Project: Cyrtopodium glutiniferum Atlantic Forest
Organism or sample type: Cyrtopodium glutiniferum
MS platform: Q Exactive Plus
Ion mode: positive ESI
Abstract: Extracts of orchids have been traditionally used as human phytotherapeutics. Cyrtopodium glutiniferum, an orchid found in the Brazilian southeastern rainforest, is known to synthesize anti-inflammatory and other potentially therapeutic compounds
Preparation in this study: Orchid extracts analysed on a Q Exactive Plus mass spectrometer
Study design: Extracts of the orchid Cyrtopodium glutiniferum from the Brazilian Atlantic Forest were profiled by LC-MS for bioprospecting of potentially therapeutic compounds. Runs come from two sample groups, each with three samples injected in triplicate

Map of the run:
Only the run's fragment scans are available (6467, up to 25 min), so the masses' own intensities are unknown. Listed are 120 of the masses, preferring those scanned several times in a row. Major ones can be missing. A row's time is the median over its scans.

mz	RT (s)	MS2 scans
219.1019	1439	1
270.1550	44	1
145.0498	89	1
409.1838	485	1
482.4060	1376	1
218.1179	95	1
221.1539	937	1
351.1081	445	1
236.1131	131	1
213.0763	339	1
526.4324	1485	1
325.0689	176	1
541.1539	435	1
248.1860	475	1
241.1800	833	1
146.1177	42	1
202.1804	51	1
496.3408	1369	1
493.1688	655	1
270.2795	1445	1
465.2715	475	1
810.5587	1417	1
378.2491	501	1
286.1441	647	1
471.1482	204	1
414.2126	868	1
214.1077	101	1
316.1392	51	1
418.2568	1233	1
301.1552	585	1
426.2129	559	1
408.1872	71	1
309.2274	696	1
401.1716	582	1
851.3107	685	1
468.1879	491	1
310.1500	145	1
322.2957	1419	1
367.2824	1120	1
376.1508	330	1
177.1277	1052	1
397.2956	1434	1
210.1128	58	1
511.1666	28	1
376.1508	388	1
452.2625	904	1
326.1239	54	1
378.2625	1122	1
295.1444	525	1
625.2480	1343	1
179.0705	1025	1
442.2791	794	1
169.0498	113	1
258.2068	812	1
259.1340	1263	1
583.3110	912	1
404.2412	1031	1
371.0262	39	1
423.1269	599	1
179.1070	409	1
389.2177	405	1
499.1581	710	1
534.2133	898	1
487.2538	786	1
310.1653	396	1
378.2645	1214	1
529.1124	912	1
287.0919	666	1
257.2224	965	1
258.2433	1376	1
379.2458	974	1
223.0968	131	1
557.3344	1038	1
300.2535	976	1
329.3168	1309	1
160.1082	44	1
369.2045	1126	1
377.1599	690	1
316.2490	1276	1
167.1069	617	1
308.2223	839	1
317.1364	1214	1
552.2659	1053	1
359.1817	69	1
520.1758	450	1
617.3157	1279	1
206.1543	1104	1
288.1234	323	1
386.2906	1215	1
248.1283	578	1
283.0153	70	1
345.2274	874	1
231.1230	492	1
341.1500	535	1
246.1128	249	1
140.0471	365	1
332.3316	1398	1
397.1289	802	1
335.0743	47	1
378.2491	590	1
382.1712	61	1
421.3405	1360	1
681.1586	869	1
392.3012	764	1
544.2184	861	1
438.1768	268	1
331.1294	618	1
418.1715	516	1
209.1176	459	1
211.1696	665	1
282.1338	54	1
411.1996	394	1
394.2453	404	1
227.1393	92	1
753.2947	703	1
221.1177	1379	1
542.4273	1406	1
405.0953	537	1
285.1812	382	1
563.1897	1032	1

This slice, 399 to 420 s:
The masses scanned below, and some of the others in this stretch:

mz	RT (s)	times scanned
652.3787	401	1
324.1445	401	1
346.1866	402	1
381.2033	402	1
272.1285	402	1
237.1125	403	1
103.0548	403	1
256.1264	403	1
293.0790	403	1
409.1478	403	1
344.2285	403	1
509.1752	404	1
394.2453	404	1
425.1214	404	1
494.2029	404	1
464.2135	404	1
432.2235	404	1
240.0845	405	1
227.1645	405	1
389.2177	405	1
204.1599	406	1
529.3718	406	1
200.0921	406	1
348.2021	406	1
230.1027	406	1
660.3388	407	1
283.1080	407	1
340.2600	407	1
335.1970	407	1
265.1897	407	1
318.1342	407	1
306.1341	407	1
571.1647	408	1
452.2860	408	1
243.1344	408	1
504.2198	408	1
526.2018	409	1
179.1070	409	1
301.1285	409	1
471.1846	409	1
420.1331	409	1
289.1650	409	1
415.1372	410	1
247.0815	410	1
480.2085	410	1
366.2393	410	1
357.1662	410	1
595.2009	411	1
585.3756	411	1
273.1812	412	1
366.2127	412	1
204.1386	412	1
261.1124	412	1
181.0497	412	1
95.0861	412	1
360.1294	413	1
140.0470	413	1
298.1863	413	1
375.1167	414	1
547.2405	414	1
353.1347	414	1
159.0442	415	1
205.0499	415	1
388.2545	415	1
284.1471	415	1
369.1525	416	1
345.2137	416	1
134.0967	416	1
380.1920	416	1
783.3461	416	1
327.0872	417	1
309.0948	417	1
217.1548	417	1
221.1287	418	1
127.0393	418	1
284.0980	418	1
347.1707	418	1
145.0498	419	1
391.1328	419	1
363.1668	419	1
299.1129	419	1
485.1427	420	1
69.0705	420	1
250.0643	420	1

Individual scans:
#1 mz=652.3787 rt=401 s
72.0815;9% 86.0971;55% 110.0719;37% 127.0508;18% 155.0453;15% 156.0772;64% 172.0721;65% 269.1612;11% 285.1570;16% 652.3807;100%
The ion is C29H50N9O8+.
Fragment ions: 72.0815 = C4H10N+; 86.0971 = C5H12N+; 110.0719 = C5H8N3+; 127.0508 = C5H7N2O2+; 155.0453 = C6H7N2O3+; 156.0772 = C6H10N3O2+; 172.0721 = C6H10N3O3+; 285.1570 = C12H21N4O4+; 652.3807 = C29H50N9O8+ precursor

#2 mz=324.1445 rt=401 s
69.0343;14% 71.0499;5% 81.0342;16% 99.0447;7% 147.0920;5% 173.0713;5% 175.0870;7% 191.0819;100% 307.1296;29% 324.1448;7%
Small ions: 173.0713 C10H9N2O+, 99.0447 C5H7O2+, 81.0342 C5H5O+.

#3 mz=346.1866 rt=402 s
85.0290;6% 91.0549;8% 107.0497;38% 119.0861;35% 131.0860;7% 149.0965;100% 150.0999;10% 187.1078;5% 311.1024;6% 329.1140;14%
C16H28NO7+; most likely C16H24O7 as [M+NH4]+. No structure assigned.
Ranked candidates for C16H24O7 [M+NH4]+: CC(CO)c1ccc(COC2OC(CO)C(O)C(O)C2O)cc1 (8%); 3-Hydroxy-4-isopropylbenzyl alcohol 3-glucoside, CC(C)c1ccc(CO)cc1OC1OC(CO)C(O)C(O)C1O (3%); none of these (89%)
Fragment ions: 85.0290 = C4H5O2+; 91.0549 = C7H7+; 107.0497 = C7H7O+; 119.0861 = C9H11+; 131.0860 = C10H11+; 149.0965 = C10H13O+

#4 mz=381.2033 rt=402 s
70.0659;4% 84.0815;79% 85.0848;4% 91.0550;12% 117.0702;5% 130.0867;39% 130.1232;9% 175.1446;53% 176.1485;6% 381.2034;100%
Candidate ion formulas, none certain: C19H29N2O6+, score 0.60. Top candidate: [M+H]+ of C19H28N2O6. Under C19H29N2O6+: fragment formulas: 175.1446 C8H19N2O2+, 130.1232 C7H16NO+, 130.0867 C6H12NO2+, 117.0702 C9H9+, 91.0550 C7H7+, 84.0815 C5H10N+, 70.0659 C4H8N+.

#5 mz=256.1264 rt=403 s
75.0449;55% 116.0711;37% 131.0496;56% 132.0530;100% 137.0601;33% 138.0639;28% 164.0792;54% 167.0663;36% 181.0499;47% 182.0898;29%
Small ions: 116.0711 C5H10NO2+, 75.0449 C3H7O2+.

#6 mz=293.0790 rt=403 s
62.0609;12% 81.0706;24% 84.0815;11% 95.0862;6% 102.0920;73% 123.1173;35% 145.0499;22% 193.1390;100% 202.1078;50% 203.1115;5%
Small ions: 145.0499 C6H9O4+, 123.1173 C9H15+, 102.0920 C5H12NO+, 95.0862 C7H11+, 84.0815 C5H10N+, 81.0706 C6H9+.

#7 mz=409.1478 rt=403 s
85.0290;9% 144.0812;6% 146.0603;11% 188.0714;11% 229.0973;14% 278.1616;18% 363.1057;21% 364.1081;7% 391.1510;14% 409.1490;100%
Tentative composition C18H26NaO9+. This ion alone may not settle the call.

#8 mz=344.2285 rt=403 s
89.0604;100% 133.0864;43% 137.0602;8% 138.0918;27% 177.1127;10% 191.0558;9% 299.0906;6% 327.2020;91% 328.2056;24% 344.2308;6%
The ion is C14H34NO8+. Likely class: Organooxygen compounds.
Fragment ions: 89.0604 = C4H9O2+; 133.0864 = C6H13O3+; 137.0602 = C8H9O2+; 177.1127 = C8H17O4+; 327.2020 = C14H31O8+ loss of NH3; 344.2308 = C14H34NO8+ precursor

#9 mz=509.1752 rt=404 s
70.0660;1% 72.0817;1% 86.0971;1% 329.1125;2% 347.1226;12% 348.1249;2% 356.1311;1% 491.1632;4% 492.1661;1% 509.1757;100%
Tentative composition C21H30N2NaO11+.
Fragment ions: 70.0660 = C4H8N+; 72.0817 = C4H10N+; 86.0971 = C5H12N+; 329.1125 = C15H18N2NaO5+; 347.1226 = C15H20N2NaO6+; 509.1757 = C21H30N2NaO11+ precursor

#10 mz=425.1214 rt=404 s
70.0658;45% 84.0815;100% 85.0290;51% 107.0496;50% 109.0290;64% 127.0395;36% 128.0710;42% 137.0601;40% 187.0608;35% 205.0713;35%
Small ions: 128.0710 C6H10NO2+, 127.0395 C6H7O3+, 109.0290 C6H5O2+, 107.0496 C7H7O+, 85.0290 C4H5O2+, 84.0815 C5H10N+, 70.0658 C4H8N+.

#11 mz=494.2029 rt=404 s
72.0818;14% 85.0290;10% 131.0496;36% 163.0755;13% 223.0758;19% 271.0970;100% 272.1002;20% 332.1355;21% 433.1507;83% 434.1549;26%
Small ions: 85.0290 C4H5O2+.

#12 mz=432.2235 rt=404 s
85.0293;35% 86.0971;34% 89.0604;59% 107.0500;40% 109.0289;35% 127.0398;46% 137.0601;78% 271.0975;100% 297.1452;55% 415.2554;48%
Tentative composition C20H34NO9+. A better scan would help confirm this.
Fragment ions: 85.0293 = C4H5O2+; 89.0604 = C4H9O2+; 107.0500 = C7H7O+; 109.0289 = C6H5O2+; 127.0398 = C6H7O3+; 137.0601 = C8H9O2+

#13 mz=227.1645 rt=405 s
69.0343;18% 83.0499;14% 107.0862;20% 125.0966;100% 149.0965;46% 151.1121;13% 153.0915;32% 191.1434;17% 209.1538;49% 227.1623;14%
The ion is C13H23O3+.
Fragment ions: 69.0343 = C4H5O+; 83.0499 = C5H7O+; 107.0862 = C8H11+; 125.0966 = C8H13O+; 149.0965 = C10H13O+; 151.1121 = C10H15O+ loss of C3H8O2; 153.0915 = C9H13O2+ loss of C4H10O; 191.1434 = C13H19O+ loss of 2 H2O; 209.1538 = C13H21O2+ loss of H2O

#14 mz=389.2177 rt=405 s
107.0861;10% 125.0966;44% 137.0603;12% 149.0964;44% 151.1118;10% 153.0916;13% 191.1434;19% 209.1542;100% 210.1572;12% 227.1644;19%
C19H33O8+; most likely C19H32O8 as [M+H]+. No structure assigned. Likely class: Fatty Acyls.
Fragment ions: 107.0861 = C8H11+; 125.0966 = C8H13O+; 137.0603 = C8H9O2+; 149.0964 = C10H13O+; 151.1118 = C10H15O+; 153.0916 = C9H13O2+; 191.1434 = C13H19O+; 209.1542 = C13H21O2+; 227.1644 = C13H23O3+

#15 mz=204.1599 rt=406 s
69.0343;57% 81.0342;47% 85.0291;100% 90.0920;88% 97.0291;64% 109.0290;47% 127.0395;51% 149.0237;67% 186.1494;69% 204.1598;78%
The ion is C10H22NO3+.
Fragment ions: 69.0343 = C4H5O+; 81.0342 = C5H5O+; 85.0291 = C4H5O2+; 90.0920 = C4H12NO+; 97.0291 = C5H5O2+; 186.1494 = C10H20NO2+ loss of H2O; 204.1598 = C10H22NO3+ precursor

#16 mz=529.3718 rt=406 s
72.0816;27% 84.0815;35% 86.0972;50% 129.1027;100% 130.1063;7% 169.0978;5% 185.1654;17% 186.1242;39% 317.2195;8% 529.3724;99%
C25H49N6O6+; most likely C25H48N6O6 as [M+H]+. No structure assigned. Likely class: Carboxylic acids and derivatives.
Fragment ions: 72.0816 = C4H10N+; 84.0815 = C5H10N+; 86.0972 = C5H12N+; 129.1027 = C6H13N2O+; 169.0978 = C8H13N2O2+; 185.1654 = C10H21N2O+; 186.1242 = C8H16N3O2+; 317.2195 = C14H29N4O4+; 529.3724 = C25H49N6O6+ precursor

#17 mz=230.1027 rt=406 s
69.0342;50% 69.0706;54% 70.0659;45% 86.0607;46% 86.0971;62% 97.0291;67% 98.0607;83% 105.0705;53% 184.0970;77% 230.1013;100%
Neutral losses: CH2O2 to 184.0970, C5H8O4 to 98.0607. Small ions: 98.0607 C5H8NO+, 97.0291 C5H5O2+, 86.0971 C5H12N+, 86.0607 C4H8NO+, 70.0659 C4H8N+, 69.0706 C5H9+, 69.0342 C4H5O+.

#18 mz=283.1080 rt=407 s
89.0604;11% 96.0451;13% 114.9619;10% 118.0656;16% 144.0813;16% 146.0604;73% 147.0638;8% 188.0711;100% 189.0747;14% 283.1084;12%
The ion is C16H15N2O3+.
Ranked candidates for C16H15N2O3 [M]+: O=C(O)C(Cc1c[nH]c2ccccc12)[n+]1cccc(O)c1 (in silico) (23%); none of these (77%)
Fragment ions: 96.0451 = C5H6NO+; 118.0656 = C8H8N+; 144.0813 = C10H10N+; 146.0604 = C9H8NO+; 188.0711 = C11H10NO2+ loss of C5H5NO; 283.1084 = C16H15N2O3+ precursor

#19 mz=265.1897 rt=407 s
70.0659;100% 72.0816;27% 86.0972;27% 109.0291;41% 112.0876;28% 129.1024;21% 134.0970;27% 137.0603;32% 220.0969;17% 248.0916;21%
Small ions: 137.0603 C8H9O2+, 134.0970 C9H12N+, 129.1024 C6H13N2O+, 86.0972 C5H12N+, 72.0816 C4H10N+.

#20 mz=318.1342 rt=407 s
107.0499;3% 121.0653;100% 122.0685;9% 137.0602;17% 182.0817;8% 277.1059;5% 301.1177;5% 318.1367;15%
The ion is C17H20NO5+.
Fragment ions: 121.0653 = C8H9O+; 137.0602 = C8H9O2+; 182.0817 = C9H12NO3+; 318.1367 = C17H20NO5+ precursor

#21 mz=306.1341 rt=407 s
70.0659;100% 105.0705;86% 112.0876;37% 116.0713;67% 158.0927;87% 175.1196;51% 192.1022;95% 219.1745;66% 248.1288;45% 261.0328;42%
Tentative composition C16H20NO5+.
Fragment ions: 70.0659 = C4H8N+; 105.0705 = C8H9+; 116.0713 = C5H10NO2+; 192.1022 = C11H14NO2+; 248.1288 = C14H18NO3+ loss of C2H2O2

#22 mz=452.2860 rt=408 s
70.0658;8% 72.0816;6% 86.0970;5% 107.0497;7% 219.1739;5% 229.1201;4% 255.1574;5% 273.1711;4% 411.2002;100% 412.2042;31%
Tentative composition C21H42NO9+. This ion alone may not settle the call. Some main peaks are unassigned, so the spectrum may be mixed.

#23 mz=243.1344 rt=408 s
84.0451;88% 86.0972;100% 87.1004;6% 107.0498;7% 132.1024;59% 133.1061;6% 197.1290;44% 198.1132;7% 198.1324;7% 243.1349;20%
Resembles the [M+H]+ spectrum of Pyroglutamylvaline (CC(C)C(NC(=O)C1CCC(=O)N1)C(=O)O, m/z 229.1183); the precursor differs by +CH2. (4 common, 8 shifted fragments) Likely C11H18N2O4, observed as [M+H]+. Probably one more CH2 (methylated form or homolog); the site is not known. The link is tentative.
Fragment ions: 84.0451 = C4H6NO+; 86.0972 = C5H12N+; 132.1024 = C6H14NO2+; 197.1290 = C10H17N2O2+ loss of CH2O2; 243.1349 = C11H19N2O4+ precursor

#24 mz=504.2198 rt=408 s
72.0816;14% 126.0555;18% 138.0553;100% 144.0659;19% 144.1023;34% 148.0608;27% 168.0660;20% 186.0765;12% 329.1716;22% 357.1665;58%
C21H34N3O11+; most likely C21H33N3O11 as [M+H]+. No structure assigned. Likely class: Carboxylic acids and derivatives.
Ranked candidates for C21H33N3O11 [M+H]+: CC(=O)NC1C2OCC(O2)C(O)C1OC(C)C(=O)NC(C(=O)NC(CCC(=O)O)C(=O)O)C(C)C (in silico) (14%); none of these (86%)
Fragment ions: 72.0816 = C4H10N+; 126.0555 = C6H8NO2+; 138.0553 = C7H8NO2+; 144.0659 = C6H10NO3+; 144.1023 = C7H14NO2+; 148.0608 = C5H10NO4+; 168.0660 = C8H10NO3+; 186.0765 = C8H12NO4+; 329.1716 = C15H25N2O6+; 357.1665 = C16H25N2O7+

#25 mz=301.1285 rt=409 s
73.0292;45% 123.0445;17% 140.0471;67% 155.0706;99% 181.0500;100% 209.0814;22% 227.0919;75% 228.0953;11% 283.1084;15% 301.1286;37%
C14H21O7+; most likely C14H20O7 as [M+H]+. No structure assigned. Likely class: Organooxygen compounds.
Ranked candidates for C14H20O7 [M+H]+: COc1cc(C(=O)CCO)cc(OC)c1OC(CO)CO (in silico) (8%); COc1cc(C(=O)CCOCC(O)CO)cc(OC)c1O (in silico) (6%); none of these (86%)
Fragment ions: 73.0292 = C3H5O2+; 123.0445 = C7H7O2+; 140.0471 = C7H8O3+•; 155.0706 = C8H11O3+; 181.0500 = C9H9O4+; 209.0814 = C11H13O4+ loss of C3H8O3; 227.0919 = C11H15O5+ loss of C3H6O2; 301.1286 = C14H21O7+ precursor

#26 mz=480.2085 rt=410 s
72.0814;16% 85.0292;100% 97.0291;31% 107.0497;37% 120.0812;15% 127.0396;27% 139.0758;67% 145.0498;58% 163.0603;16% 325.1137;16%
C20H34NO12+; most likely C20H30O12 as [M+NH4]+. No structure assigned.
Ranked candidates for C20H30O12 [M+NH4]+: COc1cc(C)ccc1OC1OC(COC2OC(CO)C(O)C(O)C2O)C(O)C(O)C1O (in silico) (16%); Cc1cc(OC2OC(CO)C(O)C(O)C2O)c(OC2OC(CO)C(O)C(O)C2O)cc1C (3%); none of these (81%)
Fragment ions: 85.0292 = C4H5O2+; 97.0291 = C5H5O2+; 107.0497 = C7H7O+; 127.0396 = C6H7O3+; 139.0758 = C8H11O2+; 145.0498 = C6H9O4+; 163.0603 = C6H11O5+; 325.1137 = C12H21O10+

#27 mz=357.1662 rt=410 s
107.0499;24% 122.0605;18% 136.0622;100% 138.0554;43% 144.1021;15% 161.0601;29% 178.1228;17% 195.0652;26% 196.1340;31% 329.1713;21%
Tentative composition C16H25N2O7+. This ion alone may not settle the call.
Fragment ions: 107.0499 = C7H7O+; 122.0605 = C7H8NO+; 138.0554 = C7H8NO2+; 144.1021 = C7H14NO2+; 161.0601 = C10H9O2+; 178.1228 = C11H16NO+; 195.0652 = C10H11O4+; 196.1340 = C11H18NO2+; 329.1713 = C15H25N2O6+ loss of CO

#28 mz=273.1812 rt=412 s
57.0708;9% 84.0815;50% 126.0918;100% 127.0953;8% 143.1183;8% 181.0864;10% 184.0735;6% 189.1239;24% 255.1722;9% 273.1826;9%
C13H25N2O4+; most likely C13H24N2O4 as [M+H]+. No structure assigned. Likely class: Carboxylic acids and derivatives.
Ranked candidates for C13H24N2O4 [M+H]+: CCCCC(=O)NC(CCCCNC(C)=O)C(=O)O (in silico) (15%); 2-acetamido-6-(pentanoylamino)hexanoic acid, CCCCC(=O)NCCCCC(NC(C)=O)C(=O)O (10%); CC(=O)NCCCCC(NC(=O)CC(C)C)C(=O)O (in silico) (3%); none of these (72%)
Fragment ions: 57.0708 = C4H9+; 84.0815 = C5H10N+; 126.0918 = C7H12NO+; 143.1183 = C7H15N2O+; 181.0864 = C10H13O3+; 189.1239 = C8H17N2O3+ loss of C5H8O; 255.1722 = C13H23N2O3+ loss of H2O; 273.1826 = C13H25N2O4+ precursor

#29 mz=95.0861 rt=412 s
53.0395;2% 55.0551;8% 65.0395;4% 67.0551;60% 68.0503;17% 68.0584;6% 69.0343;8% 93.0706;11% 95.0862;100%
The ion is C7H11+.
Fragment ions: 55.0551 = C4H7+ loss of C3H4; 65.0395 = C5H5+ loss of C2H6; 67.0551 = C5H7+ loss of C2H4; 95.0862 = C7H11+ precursor

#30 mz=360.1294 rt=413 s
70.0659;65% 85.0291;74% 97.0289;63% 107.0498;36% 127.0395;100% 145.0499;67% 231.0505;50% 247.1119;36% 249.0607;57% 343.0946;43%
The ion is C15H22NO9+.
Fragment ions: 85.0291 = C4H5O2+; 97.0289 = C5H5O2+; 107.0498 = C7H7O+; 127.0395 = C6H7O3+; 145.0499 = C6H9O4+; 231.0505 = C9H11O7+; 249.0607 = C9H13O8+

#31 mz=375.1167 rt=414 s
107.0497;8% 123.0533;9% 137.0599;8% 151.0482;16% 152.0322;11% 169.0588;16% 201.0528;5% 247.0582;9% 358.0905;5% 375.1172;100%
C16H20N2NaO7+; most likely C16H20N2O7 as [M+Na]+. No structure assigned. Likely class: Carboxylic acids and derivatives.
Fragment ions: 107.0497 = C7H7O+; 123.0533 = C4H8N2NaO+; 137.0599 = C8H9O2+; 151.0482 = C5H8N2NaO2+; 152.0322 = C5H7NNaO3+; 169.0588 = C5H10N2NaO3+; 201.0528 = C10H10NaO3+; 358.0905 = C16H17NNaO7+ loss of NH3; 375.1172 = C16H20N2NaO7+ precursor

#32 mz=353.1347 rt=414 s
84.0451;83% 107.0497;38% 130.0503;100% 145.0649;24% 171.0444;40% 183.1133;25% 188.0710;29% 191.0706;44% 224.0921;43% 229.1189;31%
Appears at about the same time as scan 31, and together they fit one molecule, C16H20N2O7, as [M+Na]+ there and [M+H]+ here. That would make the ion C16H21N2O7+.
Fragment ions: 84.0451 = C4H6NO+; 107.0497 = C7H7O+; 130.0503 = C5H8NO3+; 145.0649 = C10H9O+; 171.0444 = C11H7O2+; 183.1133 = C9H15N2O2+; 188.0710 = C11H10NO2+; 191.0706 = C11H11O3+; 224.0921 = C11H14NO4+; 229.1189 = C10H17N2O4+

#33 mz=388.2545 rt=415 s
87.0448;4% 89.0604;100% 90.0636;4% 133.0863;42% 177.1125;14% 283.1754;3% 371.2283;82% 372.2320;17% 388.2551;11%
Best structure, with high confidence: Octaethylene glycol, OCCOCCOCCOCCOCCOCCOCCOCCO (C16H34O9, [M+NH4]+). Likely class: Organooxygen compounds.
Ranked candidates for C16H34O9 [M+NH4]+: Octaethylene glycol, OCCOCCOCCOCCOCCOCCOCCOCCO (91%); none of these (9%)
Fragment ions: 87.0448 = C4H7O2+; 89.0604 = C4H9O2+ (*CCOCCO); 133.0863 = C6H13O3+ (*CCOCCOCCO); 177.1125 = C8H17O4+ (*CCOCCOCCOCCO); 371.2283 = C16H35O9+ loss of NH3; 388.2551 = C16H38NO9+ precursor

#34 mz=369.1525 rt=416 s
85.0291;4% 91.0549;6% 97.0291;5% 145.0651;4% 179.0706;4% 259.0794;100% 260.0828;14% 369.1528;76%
C16H26NaO8+; most likely C16H26O8 as [M+Na]+. No structure assigned.
Fragment ions: 85.0291 = C4H5O2+; 91.0549 = C7H7+; 97.0291 = C5H5O2+; 145.0651 = C10H9O+; 179.0706 = C10H11O3+; 259.0794 = C9H16NaO7+; 369.1528 = C16H26NaO8+ precursor

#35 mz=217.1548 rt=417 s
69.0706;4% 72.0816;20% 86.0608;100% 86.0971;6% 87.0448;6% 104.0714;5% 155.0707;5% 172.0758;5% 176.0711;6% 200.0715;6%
C10H21N2O3+; most likely C10H20N2O3 as [M+H]+. No structure assigned. Likely class: Carboxylic acids and derivatives.
Fragment ions: 69.0706 = C5H9+; 72.0816 = C4H10N+; 86.0608 = C4H8NO+; 86.0971 = C5H12N+; 87.0448 = C4H7O2+; 104.0714 = C4H10NO2+

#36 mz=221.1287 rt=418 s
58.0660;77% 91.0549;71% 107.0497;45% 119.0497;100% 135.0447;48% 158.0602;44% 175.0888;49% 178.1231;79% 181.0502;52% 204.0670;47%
Tentative composition C12H17N2O2+.
Fragment ions: 58.0660 = C3H8N+; 91.0549 = C7H7+; 107.0497 = C7H7O+; 119.0497 = C8H7O+; 135.0447 = C8H7O2+ loss of C4H10N2; 158.0602 = C10H8NO+; 178.1231 = C11H16NO+ loss of HNCO

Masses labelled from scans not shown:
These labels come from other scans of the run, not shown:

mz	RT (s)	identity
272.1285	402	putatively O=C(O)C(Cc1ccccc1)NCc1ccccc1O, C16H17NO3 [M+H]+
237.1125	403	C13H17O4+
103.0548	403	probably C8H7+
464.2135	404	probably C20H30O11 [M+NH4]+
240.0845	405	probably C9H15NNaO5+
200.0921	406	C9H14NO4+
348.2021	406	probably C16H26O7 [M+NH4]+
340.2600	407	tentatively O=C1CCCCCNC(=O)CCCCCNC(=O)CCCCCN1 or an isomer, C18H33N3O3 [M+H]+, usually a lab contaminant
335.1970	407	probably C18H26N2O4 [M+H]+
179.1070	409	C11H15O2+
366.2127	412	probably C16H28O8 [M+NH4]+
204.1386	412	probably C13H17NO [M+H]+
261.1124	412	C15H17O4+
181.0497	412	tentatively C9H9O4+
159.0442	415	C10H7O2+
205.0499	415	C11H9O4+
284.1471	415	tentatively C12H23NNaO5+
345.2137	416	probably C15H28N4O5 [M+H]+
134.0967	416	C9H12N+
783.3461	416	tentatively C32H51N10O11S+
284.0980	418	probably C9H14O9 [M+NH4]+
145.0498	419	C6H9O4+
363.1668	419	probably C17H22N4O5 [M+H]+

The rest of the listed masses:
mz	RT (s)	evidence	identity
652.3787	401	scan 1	C29H50N9O8+
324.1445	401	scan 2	unknown
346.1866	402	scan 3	probably C16H24O7 [M+NH4]+
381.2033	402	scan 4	unknown
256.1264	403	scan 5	unknown
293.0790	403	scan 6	unknown
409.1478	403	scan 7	tentatively C18H26NaO9+
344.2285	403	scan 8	C14H34NO8+
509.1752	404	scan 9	tentatively C21H30N2NaO11+
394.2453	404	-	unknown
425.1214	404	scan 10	unknown
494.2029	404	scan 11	unknown
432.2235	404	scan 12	tentatively C20H34NO9+
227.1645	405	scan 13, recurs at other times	C13H23O3+ (perhaps background, or a peak's tail)
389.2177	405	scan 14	probably C19H32O8 [M+H]+
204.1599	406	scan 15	C10H22NO3+
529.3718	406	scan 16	probably C25H48N6O6 [M+H]+
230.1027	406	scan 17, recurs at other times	unknown (perhaps background, or a peak's tail)
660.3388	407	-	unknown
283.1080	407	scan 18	C16H15N2O3+
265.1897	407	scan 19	unknown
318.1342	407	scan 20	C17H20NO5+
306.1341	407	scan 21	tentatively C16H20NO5+
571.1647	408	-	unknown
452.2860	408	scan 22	tentatively C21H42NO9+ (the spectrum may be mixed)
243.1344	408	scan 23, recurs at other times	probably C11H18N2O4 [M+H]+ (perhaps background, or a peak's tail)
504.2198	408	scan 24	probably C21H33N3O11 [M+H]+
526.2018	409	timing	probably [M+Na]+ of the molecule that gives 504.2198 (C21H33N3O11)
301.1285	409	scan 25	probably C14H20O7 [M+H]+
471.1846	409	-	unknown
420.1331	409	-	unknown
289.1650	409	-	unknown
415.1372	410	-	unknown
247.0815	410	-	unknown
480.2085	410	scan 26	probably C20H30O12 [M+NH4]+
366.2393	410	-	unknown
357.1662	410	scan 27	tentatively C16H25N2O7+
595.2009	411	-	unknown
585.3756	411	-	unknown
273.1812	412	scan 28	probably C13H24N2O4 [M+H]+
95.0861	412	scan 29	C7H11+
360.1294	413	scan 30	C15H22NO9+
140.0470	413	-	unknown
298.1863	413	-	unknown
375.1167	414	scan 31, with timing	probably [M+Na]+ of the molecule that gives 353.1347 (C16H20N2O7)
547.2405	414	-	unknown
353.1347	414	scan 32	probably C16H20N2O7 [M+H]+
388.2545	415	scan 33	Octaethylene glycol, C16H34O9 [M+NH4]+, usually a lab contaminant
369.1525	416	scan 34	probably C16H26O8 [M+Na]+
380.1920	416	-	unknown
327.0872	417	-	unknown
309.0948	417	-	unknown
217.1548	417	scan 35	probably C10H20N2O3 [M+H]+
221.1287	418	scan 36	tentatively C12H17N2O2+
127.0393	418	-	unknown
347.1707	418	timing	probably [M+H]+ of the molecule that gives 369.1525 (C16H26O8)
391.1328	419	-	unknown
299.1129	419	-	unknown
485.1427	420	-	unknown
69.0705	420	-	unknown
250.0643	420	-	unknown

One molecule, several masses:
- At 408 s, 2 masses probably come from one molecule, C21H33N3O11: 504.2198 [M+H]+ and 526.2018 [M+Na]+.
- At 414 s, 2 masses probably come from one molecule, C16H20N2O7: 353.1347 [M+H]+ and 375.1167 [M+Na]+.
- At 416 s, 2 masses probably come from one molecule, C16H26O8: 369.1525 [M+Na]+ and 347.1707 [M+H]+.